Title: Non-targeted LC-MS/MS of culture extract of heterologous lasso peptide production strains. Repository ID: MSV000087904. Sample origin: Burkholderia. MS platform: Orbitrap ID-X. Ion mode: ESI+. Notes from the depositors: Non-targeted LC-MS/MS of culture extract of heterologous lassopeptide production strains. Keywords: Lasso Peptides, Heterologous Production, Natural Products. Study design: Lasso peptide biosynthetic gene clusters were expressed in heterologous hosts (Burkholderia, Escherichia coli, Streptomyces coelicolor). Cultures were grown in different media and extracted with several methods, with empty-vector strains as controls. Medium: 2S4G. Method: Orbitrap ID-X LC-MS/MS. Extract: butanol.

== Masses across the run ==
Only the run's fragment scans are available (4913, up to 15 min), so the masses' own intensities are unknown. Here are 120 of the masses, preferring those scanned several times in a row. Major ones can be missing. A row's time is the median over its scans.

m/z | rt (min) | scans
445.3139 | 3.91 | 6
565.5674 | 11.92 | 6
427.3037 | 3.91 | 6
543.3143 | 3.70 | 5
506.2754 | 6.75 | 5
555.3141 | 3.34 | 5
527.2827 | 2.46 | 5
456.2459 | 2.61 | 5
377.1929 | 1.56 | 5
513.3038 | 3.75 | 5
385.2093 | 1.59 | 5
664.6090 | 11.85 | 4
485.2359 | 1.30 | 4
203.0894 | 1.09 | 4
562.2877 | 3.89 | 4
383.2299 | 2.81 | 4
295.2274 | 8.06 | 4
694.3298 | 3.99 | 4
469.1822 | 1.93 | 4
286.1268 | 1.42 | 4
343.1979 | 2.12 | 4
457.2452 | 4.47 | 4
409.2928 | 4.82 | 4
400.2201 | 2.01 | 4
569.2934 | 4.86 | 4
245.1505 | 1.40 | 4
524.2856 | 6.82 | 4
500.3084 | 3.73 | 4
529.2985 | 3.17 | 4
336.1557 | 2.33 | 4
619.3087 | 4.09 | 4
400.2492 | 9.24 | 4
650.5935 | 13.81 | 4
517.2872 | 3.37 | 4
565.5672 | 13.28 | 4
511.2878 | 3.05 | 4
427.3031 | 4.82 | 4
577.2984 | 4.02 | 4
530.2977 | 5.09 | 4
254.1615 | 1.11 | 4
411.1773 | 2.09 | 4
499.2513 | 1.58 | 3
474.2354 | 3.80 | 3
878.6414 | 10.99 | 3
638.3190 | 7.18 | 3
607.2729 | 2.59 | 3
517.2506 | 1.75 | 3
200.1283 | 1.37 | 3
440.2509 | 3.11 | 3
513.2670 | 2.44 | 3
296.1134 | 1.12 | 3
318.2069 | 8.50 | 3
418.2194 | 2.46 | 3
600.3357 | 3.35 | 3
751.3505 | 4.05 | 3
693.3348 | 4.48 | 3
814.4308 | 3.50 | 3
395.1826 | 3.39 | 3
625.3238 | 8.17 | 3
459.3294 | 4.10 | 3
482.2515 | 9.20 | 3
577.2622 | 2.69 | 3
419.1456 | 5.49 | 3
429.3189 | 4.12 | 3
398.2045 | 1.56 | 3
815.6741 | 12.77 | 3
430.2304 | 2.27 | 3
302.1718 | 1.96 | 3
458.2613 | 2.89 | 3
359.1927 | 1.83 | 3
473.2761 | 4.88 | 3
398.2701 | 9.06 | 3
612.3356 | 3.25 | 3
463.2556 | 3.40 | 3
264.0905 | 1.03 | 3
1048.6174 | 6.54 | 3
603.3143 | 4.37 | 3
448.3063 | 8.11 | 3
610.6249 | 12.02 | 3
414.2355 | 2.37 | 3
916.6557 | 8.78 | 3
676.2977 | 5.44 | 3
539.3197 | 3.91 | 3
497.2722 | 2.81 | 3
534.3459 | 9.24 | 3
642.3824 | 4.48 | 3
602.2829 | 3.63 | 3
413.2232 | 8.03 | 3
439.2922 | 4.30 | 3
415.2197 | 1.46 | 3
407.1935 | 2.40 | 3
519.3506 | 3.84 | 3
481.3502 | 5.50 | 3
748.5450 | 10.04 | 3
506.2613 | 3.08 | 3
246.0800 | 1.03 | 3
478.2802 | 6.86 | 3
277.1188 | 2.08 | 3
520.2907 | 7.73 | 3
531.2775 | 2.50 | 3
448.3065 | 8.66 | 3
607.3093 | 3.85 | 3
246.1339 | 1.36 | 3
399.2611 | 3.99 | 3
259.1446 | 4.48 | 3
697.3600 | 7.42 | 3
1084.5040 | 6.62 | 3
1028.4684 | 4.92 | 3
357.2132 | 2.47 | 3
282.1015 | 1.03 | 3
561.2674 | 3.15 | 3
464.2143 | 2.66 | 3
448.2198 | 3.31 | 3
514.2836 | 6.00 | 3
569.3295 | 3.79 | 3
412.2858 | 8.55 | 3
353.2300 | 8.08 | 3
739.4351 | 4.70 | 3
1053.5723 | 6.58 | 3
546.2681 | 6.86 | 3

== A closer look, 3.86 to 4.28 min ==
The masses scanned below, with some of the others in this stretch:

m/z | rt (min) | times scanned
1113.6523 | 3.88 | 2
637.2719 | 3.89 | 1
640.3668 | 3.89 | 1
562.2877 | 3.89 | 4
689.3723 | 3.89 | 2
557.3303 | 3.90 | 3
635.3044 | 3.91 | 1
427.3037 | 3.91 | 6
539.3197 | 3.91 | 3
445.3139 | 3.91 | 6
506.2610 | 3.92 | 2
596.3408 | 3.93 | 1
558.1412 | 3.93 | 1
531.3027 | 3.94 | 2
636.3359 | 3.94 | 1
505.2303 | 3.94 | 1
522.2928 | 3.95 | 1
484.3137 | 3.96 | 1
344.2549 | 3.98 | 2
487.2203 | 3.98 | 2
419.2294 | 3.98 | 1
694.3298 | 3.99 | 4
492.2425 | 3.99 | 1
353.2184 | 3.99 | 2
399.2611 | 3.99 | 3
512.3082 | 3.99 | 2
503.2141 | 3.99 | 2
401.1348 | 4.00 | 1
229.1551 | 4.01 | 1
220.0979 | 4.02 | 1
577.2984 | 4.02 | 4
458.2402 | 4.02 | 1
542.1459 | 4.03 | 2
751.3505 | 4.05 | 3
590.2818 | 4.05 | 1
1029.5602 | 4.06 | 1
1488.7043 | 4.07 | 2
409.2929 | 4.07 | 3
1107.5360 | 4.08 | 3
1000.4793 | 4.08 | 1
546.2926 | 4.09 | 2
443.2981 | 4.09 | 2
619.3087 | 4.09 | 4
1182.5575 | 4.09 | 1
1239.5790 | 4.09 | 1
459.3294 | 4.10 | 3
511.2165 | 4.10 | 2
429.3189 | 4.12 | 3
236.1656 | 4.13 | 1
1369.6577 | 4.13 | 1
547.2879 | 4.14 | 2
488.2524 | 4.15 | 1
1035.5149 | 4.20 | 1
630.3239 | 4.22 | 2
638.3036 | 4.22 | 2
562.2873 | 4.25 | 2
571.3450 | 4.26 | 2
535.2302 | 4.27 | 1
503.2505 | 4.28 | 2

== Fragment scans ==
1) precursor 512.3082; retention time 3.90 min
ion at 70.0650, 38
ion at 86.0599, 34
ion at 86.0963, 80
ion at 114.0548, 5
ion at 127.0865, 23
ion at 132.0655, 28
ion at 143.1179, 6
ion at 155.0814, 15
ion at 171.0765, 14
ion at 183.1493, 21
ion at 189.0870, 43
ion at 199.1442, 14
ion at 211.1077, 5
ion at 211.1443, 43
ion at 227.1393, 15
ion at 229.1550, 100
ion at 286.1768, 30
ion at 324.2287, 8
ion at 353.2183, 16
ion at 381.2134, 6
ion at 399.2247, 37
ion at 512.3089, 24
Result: C24H42N5O7+; most likely C24H41N5O7 as [M+H]+. No structure assigned. Likely class: Polypeptides.
Peak assignments:
  70.0650 C4H8N+
  86.0599 C4H8NO+
  86.0963 C5H12N+
  114.0548 C5H8NO2+
  127.0865 C6H11N2O+
  132.0655 C5H10NO3+
  143.1179 C7H15N2O+
  155.0814 C7H11N2O2+
  171.0765 C7H11N2O3+
  183.1493 C10H19N2O+
  189.0870 C7H13N2O4+
  199.1442 C10H19N2O2+
  211.1077 C10H15N2O3+
  211.1443 C11H19N2O2+
  227.1393 C11H19N2O3+
  229.1550 C11H21N2O3+
  286.1768 C13H24N3O4+
  324.2287 C17H30N3O3+
  353.2183 C17H29N4O4+
  381.2134 C18H29N4O5+
  399.2247 C18H31N4O6+
  512.3089 precursor

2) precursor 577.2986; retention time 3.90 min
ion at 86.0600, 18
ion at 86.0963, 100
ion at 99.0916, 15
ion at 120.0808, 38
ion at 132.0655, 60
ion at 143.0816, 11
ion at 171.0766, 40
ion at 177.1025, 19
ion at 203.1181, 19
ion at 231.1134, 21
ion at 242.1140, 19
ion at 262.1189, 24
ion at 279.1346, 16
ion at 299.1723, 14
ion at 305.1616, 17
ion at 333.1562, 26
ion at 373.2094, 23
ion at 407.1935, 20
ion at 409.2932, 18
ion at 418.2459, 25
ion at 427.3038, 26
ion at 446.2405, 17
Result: C27H41N6O8+; most likely C27H40N6O8 as [M+H]+. No structure assigned. Likely class: Carboxylic acids and derivatives.
Peak assignments:
  86.0600 C4H8NO+
  86.0963 C5H12N+
  99.0916 C5H11N2+
  120.0808 C8H10N+
  132.0655 C5H10NO3+
  143.0816 C6H11N2O2+
  171.0766 C7H11N2O3+
  177.1025 C10H13N2O+
  203.1181 C12H15N2O+
  231.1134 C13H15N2O2+
  242.1140 C10H16N3O4+
  262.1189 C13H16N3O3+
  299.1723 C13H23N4O4+
  305.1616 C15H21N4O3+
  333.1562 C16H21N4O4+
  407.1935 C19H27N4O6+
  409.2932 C20H37N6O3+
  418.2459 C21H32N5O4+
  446.2405 C22H32N5O5+

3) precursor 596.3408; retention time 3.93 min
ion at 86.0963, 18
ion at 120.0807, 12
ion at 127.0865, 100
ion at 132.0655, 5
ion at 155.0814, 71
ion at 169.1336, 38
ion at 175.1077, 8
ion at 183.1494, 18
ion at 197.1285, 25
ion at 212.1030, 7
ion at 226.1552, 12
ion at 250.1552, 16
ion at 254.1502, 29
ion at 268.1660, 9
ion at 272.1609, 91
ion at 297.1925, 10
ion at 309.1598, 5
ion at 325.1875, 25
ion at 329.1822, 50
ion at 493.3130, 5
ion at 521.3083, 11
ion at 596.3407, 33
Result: C27H46N7O8+; most likely C27H45N7O8 as [M+H]+. No structure assigned.
Peak assignments:
  86.0963 C5H12N+
  120.0807 C8H10N+
  127.0865 C6H11N2O+
  132.0655 C5H10NO3+
  155.0814 C7H11N2O2+
  169.1336 C9H17N2O+
  175.1077 C7H15N2O3+
  183.1494 C10H19N2O+
  197.1285 C10H17N2O2+
  212.1030 C9H14N3O3+
  226.1552 C11H20N3O2+
  250.1552 C13H20N3O2+
  254.1502 C12H20N3O3+
  268.1660 C13H22N3O3+
  297.1925 C14H25N4O3+
  309.1598 C19H21N2O2+
  325.1875 C15H25N4O4+
  329.1822 C14H25N4O5+
  493.3130 C24H41N6O5+
  521.3083 C25H41N6O6+
  596.3407 precursor

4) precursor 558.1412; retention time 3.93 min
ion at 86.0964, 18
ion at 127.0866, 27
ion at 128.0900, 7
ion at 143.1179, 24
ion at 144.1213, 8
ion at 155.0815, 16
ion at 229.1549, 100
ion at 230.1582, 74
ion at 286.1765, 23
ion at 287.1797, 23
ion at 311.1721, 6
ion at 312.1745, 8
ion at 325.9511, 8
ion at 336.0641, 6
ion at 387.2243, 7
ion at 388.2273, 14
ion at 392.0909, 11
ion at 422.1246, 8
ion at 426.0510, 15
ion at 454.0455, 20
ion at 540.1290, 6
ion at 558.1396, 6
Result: By mass alone: 155.0815 C7H11N2O2+, 143.1179 C7H15N2O+, 127.0866 C6H11N2O+, 86.0964 C5H12N+. Possible markers: 86.0964 (leucine or isoleucine immonium). No formula scored well. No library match.

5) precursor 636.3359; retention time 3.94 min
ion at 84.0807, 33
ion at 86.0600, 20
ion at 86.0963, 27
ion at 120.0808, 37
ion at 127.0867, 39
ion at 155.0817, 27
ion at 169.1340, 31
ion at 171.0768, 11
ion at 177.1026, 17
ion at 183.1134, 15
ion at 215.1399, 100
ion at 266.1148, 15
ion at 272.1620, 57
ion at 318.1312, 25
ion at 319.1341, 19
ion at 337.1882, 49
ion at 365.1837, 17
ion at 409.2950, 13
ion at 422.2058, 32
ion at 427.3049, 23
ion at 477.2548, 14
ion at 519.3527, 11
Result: C29H46N7O9+; most likely C29H45N7O9 as [M+H]+. No structure assigned. Likely class: Polypeptides.
Candidates for C29H45N7O9 [M+H]+, with the chance of each:
  CC(C)C(NC(=O)C1CCCN1C(=O)CNC(=O)C(NC(=O)C1CCCN1C(=O)CNC(=O)C1CCC(=O)N1)C(C)C)C(=O)O (in silico): 15%
  not listed: 85%
Peak assignments:
  84.0807 C5H10N+
  86.0600 C4H8NO+
  86.0963 C5H12N+
  120.0808 C8H10N+
  127.0867 C6H11N2O+
  155.0817 C7H11N2O2+
  169.1340 C9H17N2O+
  171.0768 C7H11N2O3+
  177.1026 C10H13N2O+
  183.1134 C9H15N2O2+
  215.1399 C10H19N2O3+
  266.1148 C13H12N7+
  272.1620 C13H18N7+
  318.1312 C13H16N7O3+
  319.1341 C21H19O3+
  422.2058 C21H30N2O7+•
  427.3049 C24H43O6+
  477.2548 C20H37N4O9+
  519.3527 C26H45N7O4+•

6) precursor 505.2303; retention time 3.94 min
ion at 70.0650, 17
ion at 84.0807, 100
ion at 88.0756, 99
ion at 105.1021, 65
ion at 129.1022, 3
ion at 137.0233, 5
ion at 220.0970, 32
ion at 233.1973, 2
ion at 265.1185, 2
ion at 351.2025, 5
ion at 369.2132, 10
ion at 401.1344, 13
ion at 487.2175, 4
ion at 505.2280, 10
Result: C24H33N4O8+; most likely C24H32N4O8 as [M+H]+. No structure assigned. Likely class: Benzene and substituted derivatives.
Peak assignments:
  70.0650 C4H8N+
  84.0807 C5H10N+
  88.0756 C4H10NO+
  105.1021 C4H13N2O+
  137.0233 C7H5O3+
  220.0970 C12H14NO3+
  369.2132 C17H29N4O5+
  401.1344 C20H21N2O7+
  487.2175 C24H31N4O7+
  505.2280 precursor

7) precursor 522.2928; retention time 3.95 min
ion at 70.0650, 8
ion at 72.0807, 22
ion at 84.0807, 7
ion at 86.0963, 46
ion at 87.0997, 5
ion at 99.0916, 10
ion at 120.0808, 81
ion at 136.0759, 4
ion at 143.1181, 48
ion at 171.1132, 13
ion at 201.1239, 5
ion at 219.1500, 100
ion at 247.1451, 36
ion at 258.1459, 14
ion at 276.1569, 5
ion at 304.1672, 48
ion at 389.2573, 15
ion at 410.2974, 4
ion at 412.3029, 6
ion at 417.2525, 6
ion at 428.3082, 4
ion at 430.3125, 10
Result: C25H40N5O7+; most likely C25H39N5O7 as [M+H]+. No structure assigned. Likely class: Polypeptides.
Peak assignments:
  70.0650 C4H8N+
  72.0807 C4H10N+
  84.0807 C5H10N+
  86.0963 C5H12N+
  99.0916 C5H11N2+
  120.0808 C8H10N+
  143.1181 C7H15N2O+
  171.1132 C8H15N2O2+
  201.1239 C9H17N2O3+
  219.1500 C13H19N2O+
  247.1451 C14H19N2O2+
  304.1672 C18H24O4+•

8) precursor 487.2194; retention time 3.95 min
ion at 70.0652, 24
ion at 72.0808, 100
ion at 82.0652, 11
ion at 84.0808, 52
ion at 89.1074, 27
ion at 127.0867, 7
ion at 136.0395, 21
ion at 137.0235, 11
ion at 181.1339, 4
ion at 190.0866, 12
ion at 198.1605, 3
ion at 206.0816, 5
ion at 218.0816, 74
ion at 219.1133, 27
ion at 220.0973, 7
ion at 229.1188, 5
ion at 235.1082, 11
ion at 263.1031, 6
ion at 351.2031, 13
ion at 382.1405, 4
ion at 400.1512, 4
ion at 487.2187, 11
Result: C24H31N4O7+; most likely C24H30N4O7 as [M+H]+. No structure assigned. Likely class: Benzene and substituted derivatives.
Peak assignments:
  70.0652 C4H8N+
  72.0808 C4H10N+
  82.0652 C5H8N+
  84.0808 C5H10N+
  89.1074 C4H13N2+
  127.0867 C6H11N2O+
  136.0395 C7H6NO2+
  137.0235 C7H5O3+
  181.1339 C10H17N2O+
  190.0866 C11H12NO2+
  206.0816 C11H12NO3+
  218.0816 C12H12NO3+
  219.1133 C12H15N2O2+
  220.0973 C12H14NO3+
  229.1188 C10H17N2O4+
  235.1082 C12H15N2O3+
  263.1031 C13H15N2O4+
  351.2031 C17H27N4O4+
  382.1405 C20H20N3O5+
  487.2187 precursor

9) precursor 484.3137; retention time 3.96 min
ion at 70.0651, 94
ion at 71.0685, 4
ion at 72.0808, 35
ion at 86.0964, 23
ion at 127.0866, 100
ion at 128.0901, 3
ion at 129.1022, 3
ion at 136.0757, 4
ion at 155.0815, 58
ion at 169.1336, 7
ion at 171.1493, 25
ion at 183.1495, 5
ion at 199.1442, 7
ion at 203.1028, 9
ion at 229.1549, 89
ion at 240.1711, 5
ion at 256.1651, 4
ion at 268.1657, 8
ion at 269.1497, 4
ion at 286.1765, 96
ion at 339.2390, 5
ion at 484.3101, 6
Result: C23H42N5O6+; most likely C23H41N5O6 as [M+H]+. No structure assigned. Likely class: Polypeptides.
Peak assignments:
  70.0651 C4H8N+
  72.0808 C4H10N+
  86.0964 C5H12N+
  127.0866 C6H11N2O+
  155.0815 C7H11N2O2+
  169.1336 C9H17N2O+
  171.1493 C9H19N2O+
  183.1495 C10H19N2O+
  199.1442 C10H19N2O2+
  203.1028 C8H15N2O4+
  229.1549 C11H21N2O3+
  240.1711 C12H22N3O2+
  256.1651 C12H22N3O3+
  268.1657 C13H22N3O3+
  269.1497 C13H21N2O4+
  286.1765 C13H24N3O4+
  339.2390 C17H31N4O3+
  484.3101 precursor

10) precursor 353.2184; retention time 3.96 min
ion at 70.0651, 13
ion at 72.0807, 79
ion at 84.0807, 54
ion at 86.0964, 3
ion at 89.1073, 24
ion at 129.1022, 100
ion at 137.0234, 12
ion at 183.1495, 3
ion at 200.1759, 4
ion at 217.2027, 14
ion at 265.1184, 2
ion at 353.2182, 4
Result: C17H29N4O4+; most likely C17H28N4O4 as [M+H]+. No structure assigned. Likely class: Carboxylic acids and derivatives.
Candidates for C17H28N4O4 [M+H]+, with the chance of each:
  NCCCCNC(=O)C(N)CCCCNC(=O)c1cccc(O)c1O (in silico): 13%
  not listed: 87%
Peak assignments:
  70.0651 C4H8N+
  72.0807 C4H10N+
  84.0807 C5H10N+
  89.1073 C4H13N2+
  129.1022 C6H13N2O+
  137.0234 C7H5O3+
  217.2027 C10H25N4O+
  353.2182 precursor

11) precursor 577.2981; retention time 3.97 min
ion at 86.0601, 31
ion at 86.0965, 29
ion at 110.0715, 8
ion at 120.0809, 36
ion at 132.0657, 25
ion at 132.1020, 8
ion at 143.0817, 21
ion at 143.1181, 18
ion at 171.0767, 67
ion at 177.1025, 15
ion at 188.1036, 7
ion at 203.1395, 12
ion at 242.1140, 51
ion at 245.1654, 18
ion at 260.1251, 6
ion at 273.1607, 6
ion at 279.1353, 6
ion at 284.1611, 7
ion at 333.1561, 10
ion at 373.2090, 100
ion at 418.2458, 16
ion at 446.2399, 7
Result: C27H41N6O8+; most likely C27H40N6O8 as [M+H]+. No structure assigned. Likely class: Carboxylic acids and derivatives.
Peak assignments:
  86.0601 C4H8NO+
  86.0965 C5H12N+
  110.0715 C5H8N3+
  120.0809 C8H10N+
  132.0657 C5H10NO3+
  132.1020 C6H14NO2+
  143.0817 C6H11N2O2+
  143.1181 C7H15N2O+
  171.0767 C7H11N2O3+
  177.1025 C10H13N2O+
  188.1036 C7H14N3O3+
  203.1395 C9H19N2O3+
  242.1140 C10H16N3O4+
  245.1654 C15H21N2O+
  260.1251 C10H18N3O5+
  273.1607 C16H21N2O2+
  279.1353 C15H15N6+
  284.1611 C13H22N3O4+
  333.1561 C16H21N4O4+
  373.2090 C16H29N4O6+
  418.2458 C21H32N5O4+
  446.2399 C22H32N5O5+

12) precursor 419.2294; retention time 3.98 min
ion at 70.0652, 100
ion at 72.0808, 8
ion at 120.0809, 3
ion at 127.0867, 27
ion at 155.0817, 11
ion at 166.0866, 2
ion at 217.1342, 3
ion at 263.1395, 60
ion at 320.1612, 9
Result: C21H31N4O5+; most likely C21H30N4O5 as [M+H]+. No structure assigned. Likely class: Polypeptides. This scan alone may not settle the call.
Candidates for C21H30N4O5 [M+H]+, with the chance of each:
  CC(C)C(NC(=O)C1CCCN1C(=O)CN)C(=O)NC(Cc1ccccc1)C(=O)O (in silico): 15%
  not listed: 85%
Peak assignments:
  70.0652 C4H8N+
  72.0808 C4H10N+
  127.0867 C6H11N2O+
  155.0817 C7H11N2O2+
  263.1395 C14H19N2O3+
  320.1612 C16H22N3O4+

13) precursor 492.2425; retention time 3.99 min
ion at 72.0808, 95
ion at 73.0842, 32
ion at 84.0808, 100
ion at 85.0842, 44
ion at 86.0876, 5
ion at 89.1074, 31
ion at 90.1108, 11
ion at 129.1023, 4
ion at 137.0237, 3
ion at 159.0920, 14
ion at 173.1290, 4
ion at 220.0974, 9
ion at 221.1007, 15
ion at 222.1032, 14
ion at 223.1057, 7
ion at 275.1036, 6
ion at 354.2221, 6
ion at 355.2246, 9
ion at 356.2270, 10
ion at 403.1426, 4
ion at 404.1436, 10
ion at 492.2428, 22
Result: By mass alone: 159.0920 C10H11N2+, 89.1074 C4H13N2+, 84.0808 C5H10N+, 72.0808 C4H10N+. Possible markers: 84.0808 (lysine or pipecolate immonium). No formula scored well. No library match.

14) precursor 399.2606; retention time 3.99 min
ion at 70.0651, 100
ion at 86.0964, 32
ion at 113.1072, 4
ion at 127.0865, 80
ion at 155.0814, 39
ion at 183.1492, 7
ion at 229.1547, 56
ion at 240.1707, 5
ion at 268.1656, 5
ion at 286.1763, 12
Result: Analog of diprotin A (CCC(C)C(N)C(=O)N1CCCC1C(=O)NC(C(=O)O)C(C)CC); mass difference +57.0215, +C2H3NO. Likely C19H34N4O5, observed as [M+H]+. The formula is firmer than the structure.
Peak assignments:
  70.0651 C4H8N+
  86.0964 C5H12N+
  127.0865 C6H11N2O+
  155.0814 C7H11N2O2+
  183.1492 C10H19N2O+
  229.1547 C11H21N2O3+
  240.1707 C12H22N3O2+
  268.1656 C13H22N3O3+
  286.1763 C13H24N3O4+

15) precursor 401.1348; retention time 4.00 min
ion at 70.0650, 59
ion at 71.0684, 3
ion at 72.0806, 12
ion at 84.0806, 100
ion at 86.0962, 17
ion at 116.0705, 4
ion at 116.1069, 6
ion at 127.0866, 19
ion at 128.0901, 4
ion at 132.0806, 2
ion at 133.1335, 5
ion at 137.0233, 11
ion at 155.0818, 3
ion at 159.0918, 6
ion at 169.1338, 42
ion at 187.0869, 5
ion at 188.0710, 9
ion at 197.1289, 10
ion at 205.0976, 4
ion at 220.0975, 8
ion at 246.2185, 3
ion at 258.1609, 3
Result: Candidate ion formulas, none certain: C20H21N2O7+ 0.76. Top candidate: [M+H]+ of C20H20N2O7. Assuming C20H21N2O7+: assigned product ions: 220.0975 C12H14NO3+, 205.0976 C11H13N2O2+, 188.0710 C11H10NO2+, 187.0869 C11H11N2O+, 159.0918 C10H11N2+, 137.0233 C7H5O3+, 127.0866 C6H11N2O+, 116.1069 C6H14NO+, 86.0962 C5H12N+, 84.0806 C5H10N+, 72.0806 C4H10N+, 70.0650 C4H8N+. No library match.

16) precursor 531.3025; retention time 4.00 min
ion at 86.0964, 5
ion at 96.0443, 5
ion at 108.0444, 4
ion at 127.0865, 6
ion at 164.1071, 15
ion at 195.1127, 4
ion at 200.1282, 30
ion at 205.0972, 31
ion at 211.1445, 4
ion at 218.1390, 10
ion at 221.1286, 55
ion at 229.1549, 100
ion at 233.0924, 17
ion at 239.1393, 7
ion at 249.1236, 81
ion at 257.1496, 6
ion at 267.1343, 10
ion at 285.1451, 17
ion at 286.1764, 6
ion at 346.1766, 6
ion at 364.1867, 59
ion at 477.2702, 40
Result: Mass differences fit 3 H2O to 477.2702. By mass alone: 164.1071 C10H14NO+, 127.0865 C6H11N2O+. Candidate ion formulas, none certain: C24H43N4O9+ 0.34. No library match.

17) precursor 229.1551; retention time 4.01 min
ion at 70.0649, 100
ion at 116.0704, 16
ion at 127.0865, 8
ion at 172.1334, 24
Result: Composition C11H21N2O3+; not identified further. Likely class: Carboxylic acids and derivatives. Possibly formed in the source.
Peak assignments:
  70.0649 C4H8N+
  116.0704 C5H10NO2+
  127.0865 C6H11N2O+
  172.1334 C9H18NO2+

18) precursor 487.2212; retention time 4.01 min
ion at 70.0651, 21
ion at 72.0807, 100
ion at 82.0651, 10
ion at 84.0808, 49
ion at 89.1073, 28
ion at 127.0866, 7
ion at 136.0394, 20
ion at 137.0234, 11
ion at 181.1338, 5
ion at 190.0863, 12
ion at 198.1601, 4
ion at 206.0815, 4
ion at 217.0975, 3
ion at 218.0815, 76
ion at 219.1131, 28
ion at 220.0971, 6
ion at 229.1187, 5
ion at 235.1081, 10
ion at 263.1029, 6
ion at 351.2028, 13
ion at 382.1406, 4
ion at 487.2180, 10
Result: C24H31N4O7+; most likely C24H30N4O7 as [M+H]+. No structure assigned. Likely class: Benzene and substituted derivatives.
Peak assignments:
  70.0651 C4H8N+
  72.0807 C4H10N+
  82.0651 C5H8N+
  84.0808 C5H10N+
  89.1073 C4H13N2+
  127.0866 C6H11N2O+
  136.0394 C7H6NO2+
  137.0234 C7H5O3+
  181.1338 C10H17N2O+
  190.0863 C11H12NO2+
  206.0815 C11H12NO3+
  218.0815 C12H12NO3+
  219.1131 C12H15N2O2+
  220.0971 C12H14NO3+
  229.1187 C10H17N2O4+
  235.1081 C12H15N2O3+
  263.1029 C13H15N2O4+
  351.2028 C17H27N4O4+
  382.1406 C20H20N3O5+
  487.2180 precursor

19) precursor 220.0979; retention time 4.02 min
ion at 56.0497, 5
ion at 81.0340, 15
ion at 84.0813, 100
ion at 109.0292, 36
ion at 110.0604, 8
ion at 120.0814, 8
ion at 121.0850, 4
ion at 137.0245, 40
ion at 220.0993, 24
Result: By mass alone: 120.0814 C8H10N+, 110.0604 C6H8NO+, 84.0813 C5H10N+, 81.0340 C5H5O+, 56.0497 C3H6N+. Possible markers: 84.0813 (lysine or pipecolate immonium). No formula scored well. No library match.

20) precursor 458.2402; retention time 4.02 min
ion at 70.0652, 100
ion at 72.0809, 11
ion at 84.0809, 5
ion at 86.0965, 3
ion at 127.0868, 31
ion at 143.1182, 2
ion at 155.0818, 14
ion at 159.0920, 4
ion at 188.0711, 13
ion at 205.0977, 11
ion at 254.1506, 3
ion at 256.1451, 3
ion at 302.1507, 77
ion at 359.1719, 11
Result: C23H32N5O5+; most likely C23H31N5O5 as [M+H]+. No structure assigned. Likely class: Polypeptides.
Candidates for C23H31N5O5 [M+H]+, with the chance of each:
  CC(C)C(N)C(=O)NCC(=O)N1CCCC1C(=O)NC(Cc1c[nH]c2ccccc12)C(=O)O (in silico): 20%
  not listed: 80%
Peak assignments:
  70.0652 C4H8N+
  72.0809 C4H10N+
  84.0809 C5H10N+
  127.0868 C6H11N2O+
  155.0818 C7H11N2O2+
  159.0920 C10H11N2+
  188.0711 C11H10NO2+
  205.0977 C11H13N2O2+
  302.1507 C16H20N3O3+
  359.1719 C18H23N4O4+

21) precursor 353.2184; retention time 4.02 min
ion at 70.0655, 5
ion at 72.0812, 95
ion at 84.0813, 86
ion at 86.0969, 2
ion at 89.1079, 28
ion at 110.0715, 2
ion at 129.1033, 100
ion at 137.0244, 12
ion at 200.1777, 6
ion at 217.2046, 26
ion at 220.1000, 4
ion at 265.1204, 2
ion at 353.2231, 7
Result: C17H29N4O4+; most likely C17H28N4O4 as [M+H]+. No structure assigned. Likely class: Carboxylic acids and derivatives.
Candidates for C17H28N4O4 [M+H]+, with the chance of each:
  NCCCCNC(=O)C(N)CCCCNC(=O)c1cccc(O)c1O (in silico): 13%
  not listed: 87%
Peak assignments:
  70.0655 C4H8N+
  72.0812 C4H10N+
  84.0813 C5H10N+
  89.1079 C4H13N2+
  129.1033 C6H13N2O+

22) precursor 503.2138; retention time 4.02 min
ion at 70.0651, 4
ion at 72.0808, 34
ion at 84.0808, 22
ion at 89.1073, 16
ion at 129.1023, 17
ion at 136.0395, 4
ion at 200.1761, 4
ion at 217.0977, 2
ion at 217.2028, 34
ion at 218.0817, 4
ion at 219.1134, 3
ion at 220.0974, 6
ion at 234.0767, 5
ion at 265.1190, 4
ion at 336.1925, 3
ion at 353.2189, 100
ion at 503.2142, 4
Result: By mass alone: 129.1023 C6H13N2O+, 89.1073 C4H13N2+, 84.0808 C5H10N+, 72.0808 C4H10N+. Possible markers: 84.0808 (lysine or pipecolate immonium). Candidate ion formulas, none certain: C24H31N4O8+ 0.15. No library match.

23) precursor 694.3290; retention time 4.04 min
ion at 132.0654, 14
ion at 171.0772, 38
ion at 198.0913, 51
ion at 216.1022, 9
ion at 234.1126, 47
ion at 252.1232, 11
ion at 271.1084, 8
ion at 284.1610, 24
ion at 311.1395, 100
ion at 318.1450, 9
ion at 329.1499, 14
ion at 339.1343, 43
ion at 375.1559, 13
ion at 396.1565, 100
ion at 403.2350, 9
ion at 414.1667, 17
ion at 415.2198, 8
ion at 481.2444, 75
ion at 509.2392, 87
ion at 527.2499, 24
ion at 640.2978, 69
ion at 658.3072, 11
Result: Best ion formula, uncertain: C30H49N5NaO12+. This ion alone may not settle the call.
Peak assignments:
  132.0654 C5H10NO3+
  198.0913 C13H12NO+
  216.1022 C13H14NO2+
  234.1126 C13H16NO3+
  252.1232 C13H18NO4+
  284.1610 C13H22N3O4+
  318.1450 C16H20N3O4+
  329.1499 C18H21N2O4+
  396.1565 C9H26N5O12+
  414.1667 C21H27NaO7+•

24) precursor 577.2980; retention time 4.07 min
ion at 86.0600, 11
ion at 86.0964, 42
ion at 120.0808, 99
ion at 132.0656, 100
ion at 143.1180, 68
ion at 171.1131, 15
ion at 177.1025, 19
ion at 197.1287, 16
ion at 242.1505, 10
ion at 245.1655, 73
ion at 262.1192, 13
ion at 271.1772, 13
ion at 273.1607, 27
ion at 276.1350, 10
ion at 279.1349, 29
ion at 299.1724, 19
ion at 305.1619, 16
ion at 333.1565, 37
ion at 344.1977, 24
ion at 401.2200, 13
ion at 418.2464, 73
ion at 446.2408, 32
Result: C27H41N6O8+; most likely C27H40N6O8 as [M+H]+. No structure assigned. Likely class: Carboxylic acids and derivatives.
Peak assignments:
  86.0600 C4H8NO+
  86.0964 C5H12N+
  120.0808 C8H10N+
  132.0656 C5H10NO3+
  143.1180 C7H15N2O+
  171.1131 C8H15N2O2+
  177.1025 C10H13N2O+
  197.1287 C10H17N2O2+
  242.1505 C11H20N3O3+
  245.1655 C15H21N2O+
  262.1192 C13H16N3O3+
  271.1772 C12H23N4O3+
  273.1607 C16H21N2O2+
  276.1350 C14H18N3O3+
  299.1724 C13H23N4O4+
  305.1619 C15H21N4O3+
  333.1565 C16H21N4O4+
  344.1977 C19H26N3O3+
  446.2408 C22H32N5O5+

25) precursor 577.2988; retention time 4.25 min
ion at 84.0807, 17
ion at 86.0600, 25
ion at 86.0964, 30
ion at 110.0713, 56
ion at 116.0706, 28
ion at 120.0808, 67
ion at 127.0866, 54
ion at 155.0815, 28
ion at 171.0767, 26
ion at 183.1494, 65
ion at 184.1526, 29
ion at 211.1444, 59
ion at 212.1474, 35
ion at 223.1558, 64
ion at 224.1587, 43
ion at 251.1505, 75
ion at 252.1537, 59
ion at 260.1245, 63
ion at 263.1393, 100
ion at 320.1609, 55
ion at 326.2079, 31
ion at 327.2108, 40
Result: C27H41N6O8+; most likely C27H40N6O8 as [M+H]+. No structure assigned. Likely class: Carboxylic acids and derivatives. This scan alone may not settle the call.
Peak assignments:
  84.0807 C5H10N+
  86.0600 C4H8NO+
  86.0964 C5H12N+
  110.0713 C5H8N3+
  116.0706 C5H10NO2+
  120.0808 C8H10N+
  127.0866 C6H11N2O+
  155.0815 C7H11N2O2+
  171.0767 C7H11N2O3+
  183.1494 C10H19N2O+
  211.1444 C11H19N2O2+
  223.1558 C11H19N4O+
  251.1505 C12H19N4O2+
  260.1245 C10H18N3O5+
  263.1393 C14H19N2O3+
  320.1609 C16H22N3O4+
  326.2079 C16H28N3O4+

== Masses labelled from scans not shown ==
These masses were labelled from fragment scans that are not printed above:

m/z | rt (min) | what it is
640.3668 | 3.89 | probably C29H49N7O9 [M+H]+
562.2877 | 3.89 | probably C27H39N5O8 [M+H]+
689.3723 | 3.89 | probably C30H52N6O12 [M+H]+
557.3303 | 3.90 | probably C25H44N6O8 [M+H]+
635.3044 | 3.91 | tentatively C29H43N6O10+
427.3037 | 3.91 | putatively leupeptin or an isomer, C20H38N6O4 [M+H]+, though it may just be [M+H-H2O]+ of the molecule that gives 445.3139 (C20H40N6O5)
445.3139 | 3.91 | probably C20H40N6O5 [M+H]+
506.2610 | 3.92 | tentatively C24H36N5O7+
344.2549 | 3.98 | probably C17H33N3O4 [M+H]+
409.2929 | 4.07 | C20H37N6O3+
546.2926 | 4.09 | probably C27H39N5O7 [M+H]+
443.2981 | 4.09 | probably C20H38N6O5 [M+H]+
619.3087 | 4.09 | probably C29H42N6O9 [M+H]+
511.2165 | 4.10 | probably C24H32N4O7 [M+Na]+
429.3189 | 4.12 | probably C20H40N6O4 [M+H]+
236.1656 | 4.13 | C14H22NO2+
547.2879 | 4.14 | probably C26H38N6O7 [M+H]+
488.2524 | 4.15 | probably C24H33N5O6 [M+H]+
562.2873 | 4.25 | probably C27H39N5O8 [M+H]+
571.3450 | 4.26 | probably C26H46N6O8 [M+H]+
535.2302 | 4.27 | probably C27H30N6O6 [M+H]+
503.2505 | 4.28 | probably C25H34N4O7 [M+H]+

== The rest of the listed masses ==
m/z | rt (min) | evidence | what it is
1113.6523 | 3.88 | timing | probably [2M+H]+ of the molecule that gives 557.3303 (C25H44N6O8)
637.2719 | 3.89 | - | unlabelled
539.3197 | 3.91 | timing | probably [M+H-H2O]+ of the molecule that gives 557.3303 (C25H44N6O8)
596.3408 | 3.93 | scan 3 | probably C27H45N7O8 [M+H]+
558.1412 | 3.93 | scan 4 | unlabelled
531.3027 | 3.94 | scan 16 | unlabelled
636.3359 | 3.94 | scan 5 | probably C29H45N7O9 [M+H]+
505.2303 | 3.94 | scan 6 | probably C24H32N4O8 [M+H]+
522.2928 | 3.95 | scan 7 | probably C25H39N5O7 [M+H]+
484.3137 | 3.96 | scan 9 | probably C23H41N5O6 [M+H]+
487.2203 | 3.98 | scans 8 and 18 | probably C24H30N4O7 [M+H]+
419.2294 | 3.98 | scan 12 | probably C21H30N4O5 [M+H]+
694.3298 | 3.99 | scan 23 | tentatively C30H49N5NaO12+
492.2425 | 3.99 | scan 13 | unlabelled
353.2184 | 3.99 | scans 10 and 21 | probably C17H28N4O4 [M+H]+
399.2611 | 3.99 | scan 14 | probably C19H34N4O5 [M+H]+
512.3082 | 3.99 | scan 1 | probably C24H41N5O7 [M+H]+
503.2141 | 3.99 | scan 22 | unlabelled
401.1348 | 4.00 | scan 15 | unlabelled
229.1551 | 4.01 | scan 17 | C11H21N2O3+
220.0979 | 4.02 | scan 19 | unlabelled
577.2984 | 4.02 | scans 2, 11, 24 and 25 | probably C27H40N6O8 [M+H]+
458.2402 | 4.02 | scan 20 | probably C23H31N5O5 [M+H]+
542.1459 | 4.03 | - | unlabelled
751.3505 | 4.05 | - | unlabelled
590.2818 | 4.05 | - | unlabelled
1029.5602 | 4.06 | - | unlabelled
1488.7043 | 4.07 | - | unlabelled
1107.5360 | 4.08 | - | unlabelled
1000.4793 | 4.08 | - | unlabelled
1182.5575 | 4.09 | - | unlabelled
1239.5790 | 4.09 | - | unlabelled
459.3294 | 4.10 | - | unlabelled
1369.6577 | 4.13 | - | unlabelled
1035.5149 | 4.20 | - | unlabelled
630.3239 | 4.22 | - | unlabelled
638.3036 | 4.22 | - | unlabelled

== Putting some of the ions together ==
- At 3.90 min, 3 masses probably come from one molecule, C25H44N6O8: 557.3303 [M+H]+, 539.3197 [M+H-H2O]+ and 1113.6523 [2M+H]+.